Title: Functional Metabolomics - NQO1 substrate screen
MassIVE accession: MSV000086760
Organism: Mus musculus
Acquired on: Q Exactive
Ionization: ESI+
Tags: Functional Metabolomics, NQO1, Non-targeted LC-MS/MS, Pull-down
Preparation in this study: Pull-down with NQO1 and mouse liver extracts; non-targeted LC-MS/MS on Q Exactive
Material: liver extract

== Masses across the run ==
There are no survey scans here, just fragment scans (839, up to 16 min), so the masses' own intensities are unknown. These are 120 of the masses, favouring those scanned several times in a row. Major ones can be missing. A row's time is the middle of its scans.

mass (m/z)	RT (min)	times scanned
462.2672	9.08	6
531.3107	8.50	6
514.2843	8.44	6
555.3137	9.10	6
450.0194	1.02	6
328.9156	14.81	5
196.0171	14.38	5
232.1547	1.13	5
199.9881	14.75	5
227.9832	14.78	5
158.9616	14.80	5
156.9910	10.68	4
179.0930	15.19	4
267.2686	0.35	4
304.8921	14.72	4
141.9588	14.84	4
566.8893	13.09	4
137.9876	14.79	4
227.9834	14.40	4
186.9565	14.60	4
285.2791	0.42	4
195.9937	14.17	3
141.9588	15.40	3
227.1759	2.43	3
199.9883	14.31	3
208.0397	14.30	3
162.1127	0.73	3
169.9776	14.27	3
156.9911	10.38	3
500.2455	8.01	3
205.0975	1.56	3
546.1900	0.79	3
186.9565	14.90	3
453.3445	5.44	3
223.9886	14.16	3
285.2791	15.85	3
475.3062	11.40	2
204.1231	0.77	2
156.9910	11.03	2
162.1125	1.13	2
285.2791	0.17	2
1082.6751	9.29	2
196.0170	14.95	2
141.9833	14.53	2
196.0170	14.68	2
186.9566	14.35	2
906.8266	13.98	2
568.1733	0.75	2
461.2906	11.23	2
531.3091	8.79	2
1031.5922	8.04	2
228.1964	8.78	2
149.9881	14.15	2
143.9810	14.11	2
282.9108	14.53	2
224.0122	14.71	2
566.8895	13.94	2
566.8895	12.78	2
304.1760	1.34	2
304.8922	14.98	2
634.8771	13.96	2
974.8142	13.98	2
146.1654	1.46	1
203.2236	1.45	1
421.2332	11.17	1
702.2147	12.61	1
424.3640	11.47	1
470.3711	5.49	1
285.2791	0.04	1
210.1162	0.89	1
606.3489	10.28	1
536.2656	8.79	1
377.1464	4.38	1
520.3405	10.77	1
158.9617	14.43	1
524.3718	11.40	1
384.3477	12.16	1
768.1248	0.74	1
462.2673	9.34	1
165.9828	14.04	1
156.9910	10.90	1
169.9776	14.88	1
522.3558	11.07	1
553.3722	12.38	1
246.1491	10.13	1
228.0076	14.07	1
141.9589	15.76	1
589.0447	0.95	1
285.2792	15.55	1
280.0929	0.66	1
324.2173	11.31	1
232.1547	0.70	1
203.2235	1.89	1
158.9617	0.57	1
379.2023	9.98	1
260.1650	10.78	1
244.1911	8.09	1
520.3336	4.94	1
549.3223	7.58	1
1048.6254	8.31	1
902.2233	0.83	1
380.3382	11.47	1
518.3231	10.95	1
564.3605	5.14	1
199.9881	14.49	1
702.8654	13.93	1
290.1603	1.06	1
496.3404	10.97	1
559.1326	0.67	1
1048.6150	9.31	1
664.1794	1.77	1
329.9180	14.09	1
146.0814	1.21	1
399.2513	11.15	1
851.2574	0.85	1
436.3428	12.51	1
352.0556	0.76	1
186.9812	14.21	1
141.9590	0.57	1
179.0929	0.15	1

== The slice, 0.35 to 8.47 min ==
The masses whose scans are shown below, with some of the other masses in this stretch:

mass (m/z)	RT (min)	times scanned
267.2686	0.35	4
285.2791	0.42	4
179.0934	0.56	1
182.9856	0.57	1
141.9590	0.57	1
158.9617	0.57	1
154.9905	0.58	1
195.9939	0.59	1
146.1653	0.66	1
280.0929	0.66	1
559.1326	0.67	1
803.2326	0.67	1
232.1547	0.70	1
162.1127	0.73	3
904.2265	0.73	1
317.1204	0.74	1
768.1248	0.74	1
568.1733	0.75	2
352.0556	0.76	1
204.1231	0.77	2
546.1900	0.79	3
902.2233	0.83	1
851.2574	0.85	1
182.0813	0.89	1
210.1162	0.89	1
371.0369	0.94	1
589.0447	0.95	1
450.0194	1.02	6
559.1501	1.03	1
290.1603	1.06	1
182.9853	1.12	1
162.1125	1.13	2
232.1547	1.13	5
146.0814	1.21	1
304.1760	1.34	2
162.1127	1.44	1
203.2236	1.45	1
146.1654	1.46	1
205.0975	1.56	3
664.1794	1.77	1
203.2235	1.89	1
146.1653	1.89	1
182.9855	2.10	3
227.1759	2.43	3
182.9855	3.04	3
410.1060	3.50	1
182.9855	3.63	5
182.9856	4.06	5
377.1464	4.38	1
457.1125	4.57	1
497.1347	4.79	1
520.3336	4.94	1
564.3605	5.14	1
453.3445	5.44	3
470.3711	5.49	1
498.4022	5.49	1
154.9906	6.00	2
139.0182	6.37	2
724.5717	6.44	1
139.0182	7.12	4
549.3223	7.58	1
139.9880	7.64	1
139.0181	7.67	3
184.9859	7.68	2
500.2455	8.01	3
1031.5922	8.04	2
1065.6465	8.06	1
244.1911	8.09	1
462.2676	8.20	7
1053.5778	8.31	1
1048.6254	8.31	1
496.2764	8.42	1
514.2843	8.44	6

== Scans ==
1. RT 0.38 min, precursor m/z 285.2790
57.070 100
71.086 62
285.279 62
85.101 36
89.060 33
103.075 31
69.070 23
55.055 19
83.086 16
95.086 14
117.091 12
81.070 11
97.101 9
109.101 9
[M+H]+ of C18H36O2; probably stearic acid, CCCCCCCCCCCCCCCCCC(=O)O or a near isomer. (p = 0.82).
Chance of each structure for C18H36O2 [M+H]+: 0.42 stearic acid, CCCCCCCCCCCCCCCCCC(=O)O; 0.06 ethyl hexadecanoate, CCCCCCCCCCCCCCCC(=O)OCC; 0.52 other
Annotated peaks: m/z 285.279 precursor; m/z 117.091 C6H13O2+; m/z 109.101 C8H13+; m/z 103.075 C5H11O2+; m/z 97.101 C7H13+; m/z 95.086 C7H11+; m/z 85.101 C6H13+; m/z 83.086 C6H11+; m/z 81.070 C6H9+; m/z 71.086 C5H11+; m/z 69.070 C5H9+; m/z 57.070 C4H9+; m/z 55.055 C4H7+

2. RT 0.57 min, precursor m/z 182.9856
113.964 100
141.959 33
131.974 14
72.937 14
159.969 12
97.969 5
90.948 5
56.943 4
Reads as inorganic or metal-containing ion. (p = 0.80)

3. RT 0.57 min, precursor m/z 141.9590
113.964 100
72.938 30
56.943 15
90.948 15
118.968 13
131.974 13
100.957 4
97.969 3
Reads as inorganic or metal-containing ion. (p = 0.80)

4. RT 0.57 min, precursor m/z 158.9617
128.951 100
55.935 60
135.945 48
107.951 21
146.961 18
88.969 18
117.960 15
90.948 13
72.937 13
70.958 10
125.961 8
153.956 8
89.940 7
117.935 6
Reads as salt cluster ion. (p = 0.80)

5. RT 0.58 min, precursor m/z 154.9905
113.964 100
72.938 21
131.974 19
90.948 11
Reads as inorganic or metal-containing ion. (p = 0.80)

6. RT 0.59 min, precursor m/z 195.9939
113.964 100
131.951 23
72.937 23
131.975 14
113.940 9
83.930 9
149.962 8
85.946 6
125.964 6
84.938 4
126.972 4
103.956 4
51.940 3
Reads as inorganic or metal-containing ion. (p = 0.80)

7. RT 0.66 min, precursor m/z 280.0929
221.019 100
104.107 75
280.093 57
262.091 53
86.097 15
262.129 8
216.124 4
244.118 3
Tentatively Glycero-3-phosphocholine, C[N+](C)(C)CCOP(=O)([O-])OCC(O)CO (C8H20NO6P, [M+Na]+). (p = 0.54).
Chance of each structure for C8H20NO6P [M+Na]+: 0.54 Glycero-3-phosphocholine, C[N+](C)(C)CCOP(=O)([O-])OCC(O)CO; 0.46 other
Annotated peaks: m/z 280.093 precursor; m/z 221.019 C5H11NaO6P+ (C3H9N lost); m/z 104.107 C5H14NO+; m/z 86.097 C5H12N+

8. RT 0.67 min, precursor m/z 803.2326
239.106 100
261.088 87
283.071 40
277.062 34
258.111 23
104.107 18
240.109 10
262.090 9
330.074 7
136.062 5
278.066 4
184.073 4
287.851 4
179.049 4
Not annotated.

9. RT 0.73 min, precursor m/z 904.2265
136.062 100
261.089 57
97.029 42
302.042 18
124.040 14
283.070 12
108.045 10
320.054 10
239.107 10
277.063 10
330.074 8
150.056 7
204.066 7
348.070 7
Not annotated.

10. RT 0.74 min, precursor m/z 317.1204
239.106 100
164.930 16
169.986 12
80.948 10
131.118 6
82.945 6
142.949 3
Candidate ion formulas, none certain: C10H25N2O5S2+, score 0.12; C18H21O3S+, score 0.10.

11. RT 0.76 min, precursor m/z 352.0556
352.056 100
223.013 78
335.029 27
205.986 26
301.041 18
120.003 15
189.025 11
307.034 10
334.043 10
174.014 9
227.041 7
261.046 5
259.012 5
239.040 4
Losses from the precursor: NH3 to 335.029, CH3NO to 307.034, C5H7NO3 to 223.013. Candidate ion formulas, none certain: C12H19ClN3O3S2+, score 0.23.

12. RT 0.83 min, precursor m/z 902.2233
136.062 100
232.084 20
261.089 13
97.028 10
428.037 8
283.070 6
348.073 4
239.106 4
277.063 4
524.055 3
Not annotated.

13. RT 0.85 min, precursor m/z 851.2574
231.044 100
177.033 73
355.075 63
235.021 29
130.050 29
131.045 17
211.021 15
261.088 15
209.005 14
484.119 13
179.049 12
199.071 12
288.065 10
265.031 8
No confident match or formula.

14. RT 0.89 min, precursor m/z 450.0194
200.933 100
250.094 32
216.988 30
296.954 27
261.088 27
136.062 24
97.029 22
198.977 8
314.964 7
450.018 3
The ion is C10H15N5NaO10P2+.

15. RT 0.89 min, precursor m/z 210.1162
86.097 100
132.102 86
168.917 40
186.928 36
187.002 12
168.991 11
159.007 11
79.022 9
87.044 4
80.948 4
No annotation.

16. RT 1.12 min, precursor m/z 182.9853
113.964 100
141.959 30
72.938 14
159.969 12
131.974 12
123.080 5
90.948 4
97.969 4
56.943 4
Reads as inorganic or metal-containing ion. (p = 0.80)

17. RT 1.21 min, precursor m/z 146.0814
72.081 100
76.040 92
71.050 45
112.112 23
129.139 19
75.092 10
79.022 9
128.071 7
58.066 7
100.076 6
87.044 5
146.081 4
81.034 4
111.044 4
Tentatively N-Isobutyrylglycine, CC(C)C(=O)NCC(=O)O (C6H11NO3, [M+H]+). (p = 0.68).
Chance of each structure for C6H11NO3 [M+H]+: 0.68 N-Isobutyrylglycine, CC(C)C(=O)NCC(=O)O; 0.32 other
Annotated peaks: m/z 146.081 precursor; m/z 128.071 C6H10NO2+ (H2O lost); m/z 111.044 C6H7O2+ (H2O + NH3 lost); m/z 100.076 C5H10NO+ (CH2O2 lost); m/z 87.044 C4H7O2+ (C2H5NO lost); m/z 81.034 C5H5O+; m/z 76.040 C2H6NO2+ (C4H6O lost); m/z 72.081 C4H10N+ (C2H2O3 lost); m/z 71.050 C4H7O+ (C2H5NO2 lost); m/z 58.066 C3H8N+ (C3H4O3 lost)

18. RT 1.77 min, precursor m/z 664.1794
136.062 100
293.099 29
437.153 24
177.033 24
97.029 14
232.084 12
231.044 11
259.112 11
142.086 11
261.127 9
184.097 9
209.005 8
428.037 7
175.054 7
No confident match or formula.

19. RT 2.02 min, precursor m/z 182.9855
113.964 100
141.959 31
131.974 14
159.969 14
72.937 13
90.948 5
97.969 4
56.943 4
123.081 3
Reads as inorganic or metal-containing ion. (p = 0.80)

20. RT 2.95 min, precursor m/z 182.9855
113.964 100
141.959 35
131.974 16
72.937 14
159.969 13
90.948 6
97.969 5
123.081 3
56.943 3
Reads as inorganic or metal-containing ion. (p = 0.80)

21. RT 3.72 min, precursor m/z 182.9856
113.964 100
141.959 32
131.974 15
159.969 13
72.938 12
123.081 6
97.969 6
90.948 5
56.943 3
Reads as inorganic or metal-containing ion. (p = 0.80)

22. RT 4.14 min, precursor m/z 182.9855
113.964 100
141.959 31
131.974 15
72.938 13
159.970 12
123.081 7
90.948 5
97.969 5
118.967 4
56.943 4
Reads as inorganic or metal-containing ion. (p = 0.80)

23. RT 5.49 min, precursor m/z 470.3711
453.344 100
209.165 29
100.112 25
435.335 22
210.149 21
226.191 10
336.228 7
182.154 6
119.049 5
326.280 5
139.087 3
Tentatively O=C1CCCCC(=O)NCCCCCCNC(=O)CCCCC(=O)NCCCCCCN1 (C24H44N4O4, [M+NH4]+). (p = 0.68).
Chance of each structure for C24H44N4O4 [M+NH4]+: 0.68 O=C1CCCCC(=O)NCCCCCCNC(=O)CCCCC(=O)NCCCCCCN1; 0.32 other
Annotated peaks: m/z 453.344 C24H45N4O4+ (NH3 lost); m/z 435.335 C24H43N4O3+ (H2O + NH3 lost); m/z 326.280 C18H36N3O2+; m/z 226.191 C12H24N3O+; m/z 210.149 C12H20NO2+; m/z 209.165 C12H21N2O+; m/z 182.154 C11H20NO+; m/z 119.049 C8H7O+; m/z 100.112 C6H14N+

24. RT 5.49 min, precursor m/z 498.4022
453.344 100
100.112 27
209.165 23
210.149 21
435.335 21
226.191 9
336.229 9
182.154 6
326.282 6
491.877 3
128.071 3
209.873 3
Ion formula probably C25H56NO8+. This spectrum alone may not be enough to confirm it. (p = 0.55).
Annotated peaks: m/z 453.344 C23H49O8+ (C2H7N lost); m/z 210.149 C12H20NO2+; m/z 182.154 C11H20NO+

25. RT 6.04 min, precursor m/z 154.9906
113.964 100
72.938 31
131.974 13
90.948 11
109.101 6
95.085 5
Reads as inorganic or metal-containing ion. (p = 0.80)

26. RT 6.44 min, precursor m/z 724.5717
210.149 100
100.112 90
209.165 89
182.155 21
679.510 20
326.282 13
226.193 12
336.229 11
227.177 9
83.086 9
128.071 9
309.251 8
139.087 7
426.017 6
Unknown.

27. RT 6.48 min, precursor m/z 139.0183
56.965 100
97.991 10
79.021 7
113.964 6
Probably not a sample metabolite as such: calcium adduct ion, CaC4H7N2O+. A better scan would help confirm this. (p = 0.90)

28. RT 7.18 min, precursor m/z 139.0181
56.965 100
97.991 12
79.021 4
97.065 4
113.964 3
Probably not a sample metabolite as such: calcium adduct ion, CaC4H7N2O+. (p = 0.92)

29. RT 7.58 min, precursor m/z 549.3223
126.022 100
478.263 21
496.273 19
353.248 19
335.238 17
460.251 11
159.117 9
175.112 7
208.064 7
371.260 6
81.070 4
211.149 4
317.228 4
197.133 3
C26H49N2O8S+; most likely C26H45NO8S as [M+NH4]+. No structure assigned. (p = 0.77). Likely class: Steroids and steroid derivatives. A better scan would help confirm this.
Annotated peaks: m/z 496.273 C26H42NO6S+ (2 H2O + NH3 lost); m/z 478.263 C26H40NO5S+; m/z 460.251 C26H38NO4S+; m/z 371.260 C24H35O3+; m/z 211.149 C16H19+; m/z 208.064 C7H14NO4S+; m/z 175.112 C12H15O+; m/z 159.117 C12H15+; m/z 126.022 C2H8NO3S+; m/z 81.070 C6H9+

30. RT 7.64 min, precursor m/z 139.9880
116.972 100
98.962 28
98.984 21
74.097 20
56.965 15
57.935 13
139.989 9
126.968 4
Reads as inorganic or metal-containing ion. (p = 0.80)

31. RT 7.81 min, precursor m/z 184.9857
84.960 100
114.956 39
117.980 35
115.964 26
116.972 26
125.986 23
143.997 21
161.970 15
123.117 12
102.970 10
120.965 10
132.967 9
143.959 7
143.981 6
Reads as inorganic or metal-containing ion. (p = 0.80)

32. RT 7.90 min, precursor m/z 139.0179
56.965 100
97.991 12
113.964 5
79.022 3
Probably not a sample metabolite as such: calcium adduct ion, CaC4H7N2O+. (p = 0.92)

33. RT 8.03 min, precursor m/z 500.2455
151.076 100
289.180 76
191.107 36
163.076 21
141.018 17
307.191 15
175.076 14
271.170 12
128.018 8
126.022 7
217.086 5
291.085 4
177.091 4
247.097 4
Candidate ion formulas, none certain: C19H38N3O12+, score 0.44.

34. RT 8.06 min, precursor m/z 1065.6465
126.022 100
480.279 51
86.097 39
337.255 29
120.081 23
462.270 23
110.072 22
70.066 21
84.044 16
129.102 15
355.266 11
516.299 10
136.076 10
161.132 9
Not annotated.

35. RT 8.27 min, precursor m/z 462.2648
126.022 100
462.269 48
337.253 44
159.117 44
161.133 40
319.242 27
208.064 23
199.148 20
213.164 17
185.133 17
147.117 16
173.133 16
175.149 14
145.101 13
Ion formula probably C29H36NO4+. May be an in-source fragment. (p = 0.75).
Annotated peaks: m/z 462.269 precursor; m/z 337.253 C24H33O+; m/z 319.242 C24H31+; m/z 213.164 C16H21+; m/z 199.148 C15H19+; m/z 185.133 C14H17+; m/z 175.149 C13H19+; m/z 173.133 C13H17+; m/z 161.133 C12H17+; m/z 159.117 C12H15+; m/z 147.117 C11H15+; m/z 145.101 C11H13+

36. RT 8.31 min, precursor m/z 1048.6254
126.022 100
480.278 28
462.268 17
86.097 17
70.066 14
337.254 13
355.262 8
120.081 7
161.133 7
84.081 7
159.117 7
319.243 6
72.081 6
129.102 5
Unknown.

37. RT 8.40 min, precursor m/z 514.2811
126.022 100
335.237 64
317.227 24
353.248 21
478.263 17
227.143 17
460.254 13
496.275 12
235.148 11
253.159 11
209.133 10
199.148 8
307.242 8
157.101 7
Tentatively 7-oxo-taurodeoxycholate, CC(CCC(=O)NCCS(=O)(=O)O)C1CCC2C3C(=O)CC4CC(O)CCC4(C)C3CC(O)C12C (C26H43NO7S, [M+H]+). (p = 0.53).
Chance of each structure for C26H43NO7S [M+H]+: 0.53 7-oxo-taurodeoxycholate, CC(CCC(=O)NCCS(=O)(=O)O)C1CCC2C3C(=O)CC4CC(O)CCC4(C)C3CC(O)C12C; 0.47 other
Annotated peaks: m/z 496.275 C26H42NO6S+ (H2O lost); m/z 478.263 C26H40NO5S+ (2 H2O lost); m/z 460.254 C26H38NO4S+ (3 H2O lost); m/z 353.248 C24H33O2+; m/z 335.237 C24H31O+; m/z 317.227 C24H29+; m/z 307.242 C23H31+; m/z 253.159 C18H21O+; m/z 235.148 C18H19+; m/z 227.143 C16H19O+; m/z 209.133 C16H17+; m/z 199.148 C15H19+; m/z 157.101 C12H13+; m/z 126.022 C2H8NO3S+

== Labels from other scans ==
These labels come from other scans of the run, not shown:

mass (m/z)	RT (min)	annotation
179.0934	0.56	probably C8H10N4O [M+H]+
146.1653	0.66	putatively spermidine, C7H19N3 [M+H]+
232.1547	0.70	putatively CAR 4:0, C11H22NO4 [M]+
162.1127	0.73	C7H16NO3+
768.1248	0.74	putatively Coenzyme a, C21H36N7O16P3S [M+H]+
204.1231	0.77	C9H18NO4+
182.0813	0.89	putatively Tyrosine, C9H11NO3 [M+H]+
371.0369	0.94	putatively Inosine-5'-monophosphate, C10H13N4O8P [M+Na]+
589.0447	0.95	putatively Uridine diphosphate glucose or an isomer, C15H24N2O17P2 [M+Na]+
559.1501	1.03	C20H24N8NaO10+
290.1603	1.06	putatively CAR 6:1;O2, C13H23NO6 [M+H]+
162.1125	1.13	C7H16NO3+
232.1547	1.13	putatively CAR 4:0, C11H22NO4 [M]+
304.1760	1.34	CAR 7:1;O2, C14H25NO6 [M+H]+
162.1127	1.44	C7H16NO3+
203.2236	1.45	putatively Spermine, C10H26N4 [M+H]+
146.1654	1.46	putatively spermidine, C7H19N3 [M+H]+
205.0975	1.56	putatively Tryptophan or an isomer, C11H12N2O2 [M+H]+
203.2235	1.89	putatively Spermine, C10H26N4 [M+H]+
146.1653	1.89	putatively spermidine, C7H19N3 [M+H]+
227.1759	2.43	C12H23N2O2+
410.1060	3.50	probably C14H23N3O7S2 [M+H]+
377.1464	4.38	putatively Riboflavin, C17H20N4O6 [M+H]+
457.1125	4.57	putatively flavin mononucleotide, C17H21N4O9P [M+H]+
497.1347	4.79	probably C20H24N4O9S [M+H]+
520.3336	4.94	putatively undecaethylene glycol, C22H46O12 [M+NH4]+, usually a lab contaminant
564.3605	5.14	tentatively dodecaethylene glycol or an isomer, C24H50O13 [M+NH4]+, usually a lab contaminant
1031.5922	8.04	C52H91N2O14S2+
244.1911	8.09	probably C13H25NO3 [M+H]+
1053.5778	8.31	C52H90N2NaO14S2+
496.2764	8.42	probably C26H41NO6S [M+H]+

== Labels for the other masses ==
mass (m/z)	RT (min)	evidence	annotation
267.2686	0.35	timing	probably [M+H-H2O]+ of the molecule that gives 285.2791 (likely stearic acid or an isomer)
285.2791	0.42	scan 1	likely stearic acid or an isomer, C18H36O2 [M+H]+
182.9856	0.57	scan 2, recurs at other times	probably an inorganic or metal-containing ion (perhaps background, or a peak's tail)
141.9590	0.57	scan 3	probably an inorganic or metal-containing ion
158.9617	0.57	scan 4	probably a salt cluster ion
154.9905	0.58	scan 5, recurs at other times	probably an inorganic or metal-containing ion (perhaps background, or a peak's tail)
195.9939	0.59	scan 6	probably an inorganic or metal-containing ion
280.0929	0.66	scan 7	tentatively Glycero-3-phosphocholine, C8H20NO6P [M+Na]+
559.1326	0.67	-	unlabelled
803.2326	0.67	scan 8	unlabelled
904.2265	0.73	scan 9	unlabelled
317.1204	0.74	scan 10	unlabelled
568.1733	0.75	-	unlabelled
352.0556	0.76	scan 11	unlabelled
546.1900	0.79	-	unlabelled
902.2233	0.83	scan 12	unlabelled
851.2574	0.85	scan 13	unlabelled
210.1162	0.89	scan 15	unlabelled
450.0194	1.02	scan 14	probably C10H15N5NaO10P2+
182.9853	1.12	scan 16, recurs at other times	probably an inorganic or metal-containing ion (perhaps background, or a peak's tail)
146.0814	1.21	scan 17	tentatively N-Isobutyrylglycine, C6H11NO3 [M+H]+
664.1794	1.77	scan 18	unlabelled
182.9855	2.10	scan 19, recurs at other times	probably an inorganic or metal-containing ion (perhaps background, or a peak's tail)
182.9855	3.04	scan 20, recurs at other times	probably an inorganic or metal-containing ion (perhaps background, or a peak's tail)
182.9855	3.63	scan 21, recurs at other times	probably an inorganic or metal-containing ion (perhaps background, or a peak's tail)
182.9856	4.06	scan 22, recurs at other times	probably an inorganic or metal-containing ion (perhaps background, or a peak's tail)
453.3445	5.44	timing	probably [M+H]+ of the molecule that gives 470.3711 (tentatively O=C1CCCCC(=O)NCCCCCCNC(=O)CCCCC(=O)NCCCCCCN1), usually a lab contaminant
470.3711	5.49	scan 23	tentatively O=C1CCCCC(=O)NCCCCCCNC(=O)CCCCC(=O)NCCCCCCN1, C24H44N4O4 [M+NH4]+, usually a lab contaminant
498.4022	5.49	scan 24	tentatively C25H56NO8+
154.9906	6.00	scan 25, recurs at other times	probably an inorganic or metal-containing ion (perhaps background, or a peak's tail)
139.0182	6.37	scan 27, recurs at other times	probably a calcium adduct ion (perhaps background, or a peak's tail)
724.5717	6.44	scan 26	unlabelled
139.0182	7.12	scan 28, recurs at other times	probably a calcium adduct ion (perhaps background, or a peak's tail)
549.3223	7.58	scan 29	probably C26H45NO8S [M+NH4]+
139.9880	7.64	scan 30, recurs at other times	probably an inorganic or metal-containing ion (perhaps background, or a peak's tail)
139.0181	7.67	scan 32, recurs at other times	probably a calcium adduct ion (perhaps background, or a peak's tail)
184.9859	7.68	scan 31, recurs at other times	probably an inorganic or metal-containing ion (perhaps background, or a peak's tail)
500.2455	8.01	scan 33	unlabelled
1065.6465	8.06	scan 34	unlabelled
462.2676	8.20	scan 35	tentatively C29H36NO4+
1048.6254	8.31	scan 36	unlabelled
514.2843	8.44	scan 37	tentatively 7-oxo-taurodeoxycholate, C26H43NO7S [M+H]+

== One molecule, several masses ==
- At 0.42 min, 2 masses probably come from one molecule, likely stearic acid or an isomer (C18H36O2): 285.2791 [M+H]+ and 267.2686 [M+H-H2O]+.
- At 5.49 min, 2 masses probably come from one molecule, tentatively O=C1CCCCC(=O)NCCCCCCNC(=O)CCCCC(=O)NCCCCCCN1 (C24H44N4O4), usually a lab contaminant: 470.3711 [M+NH4]+ and 453.3445 [M+H]+.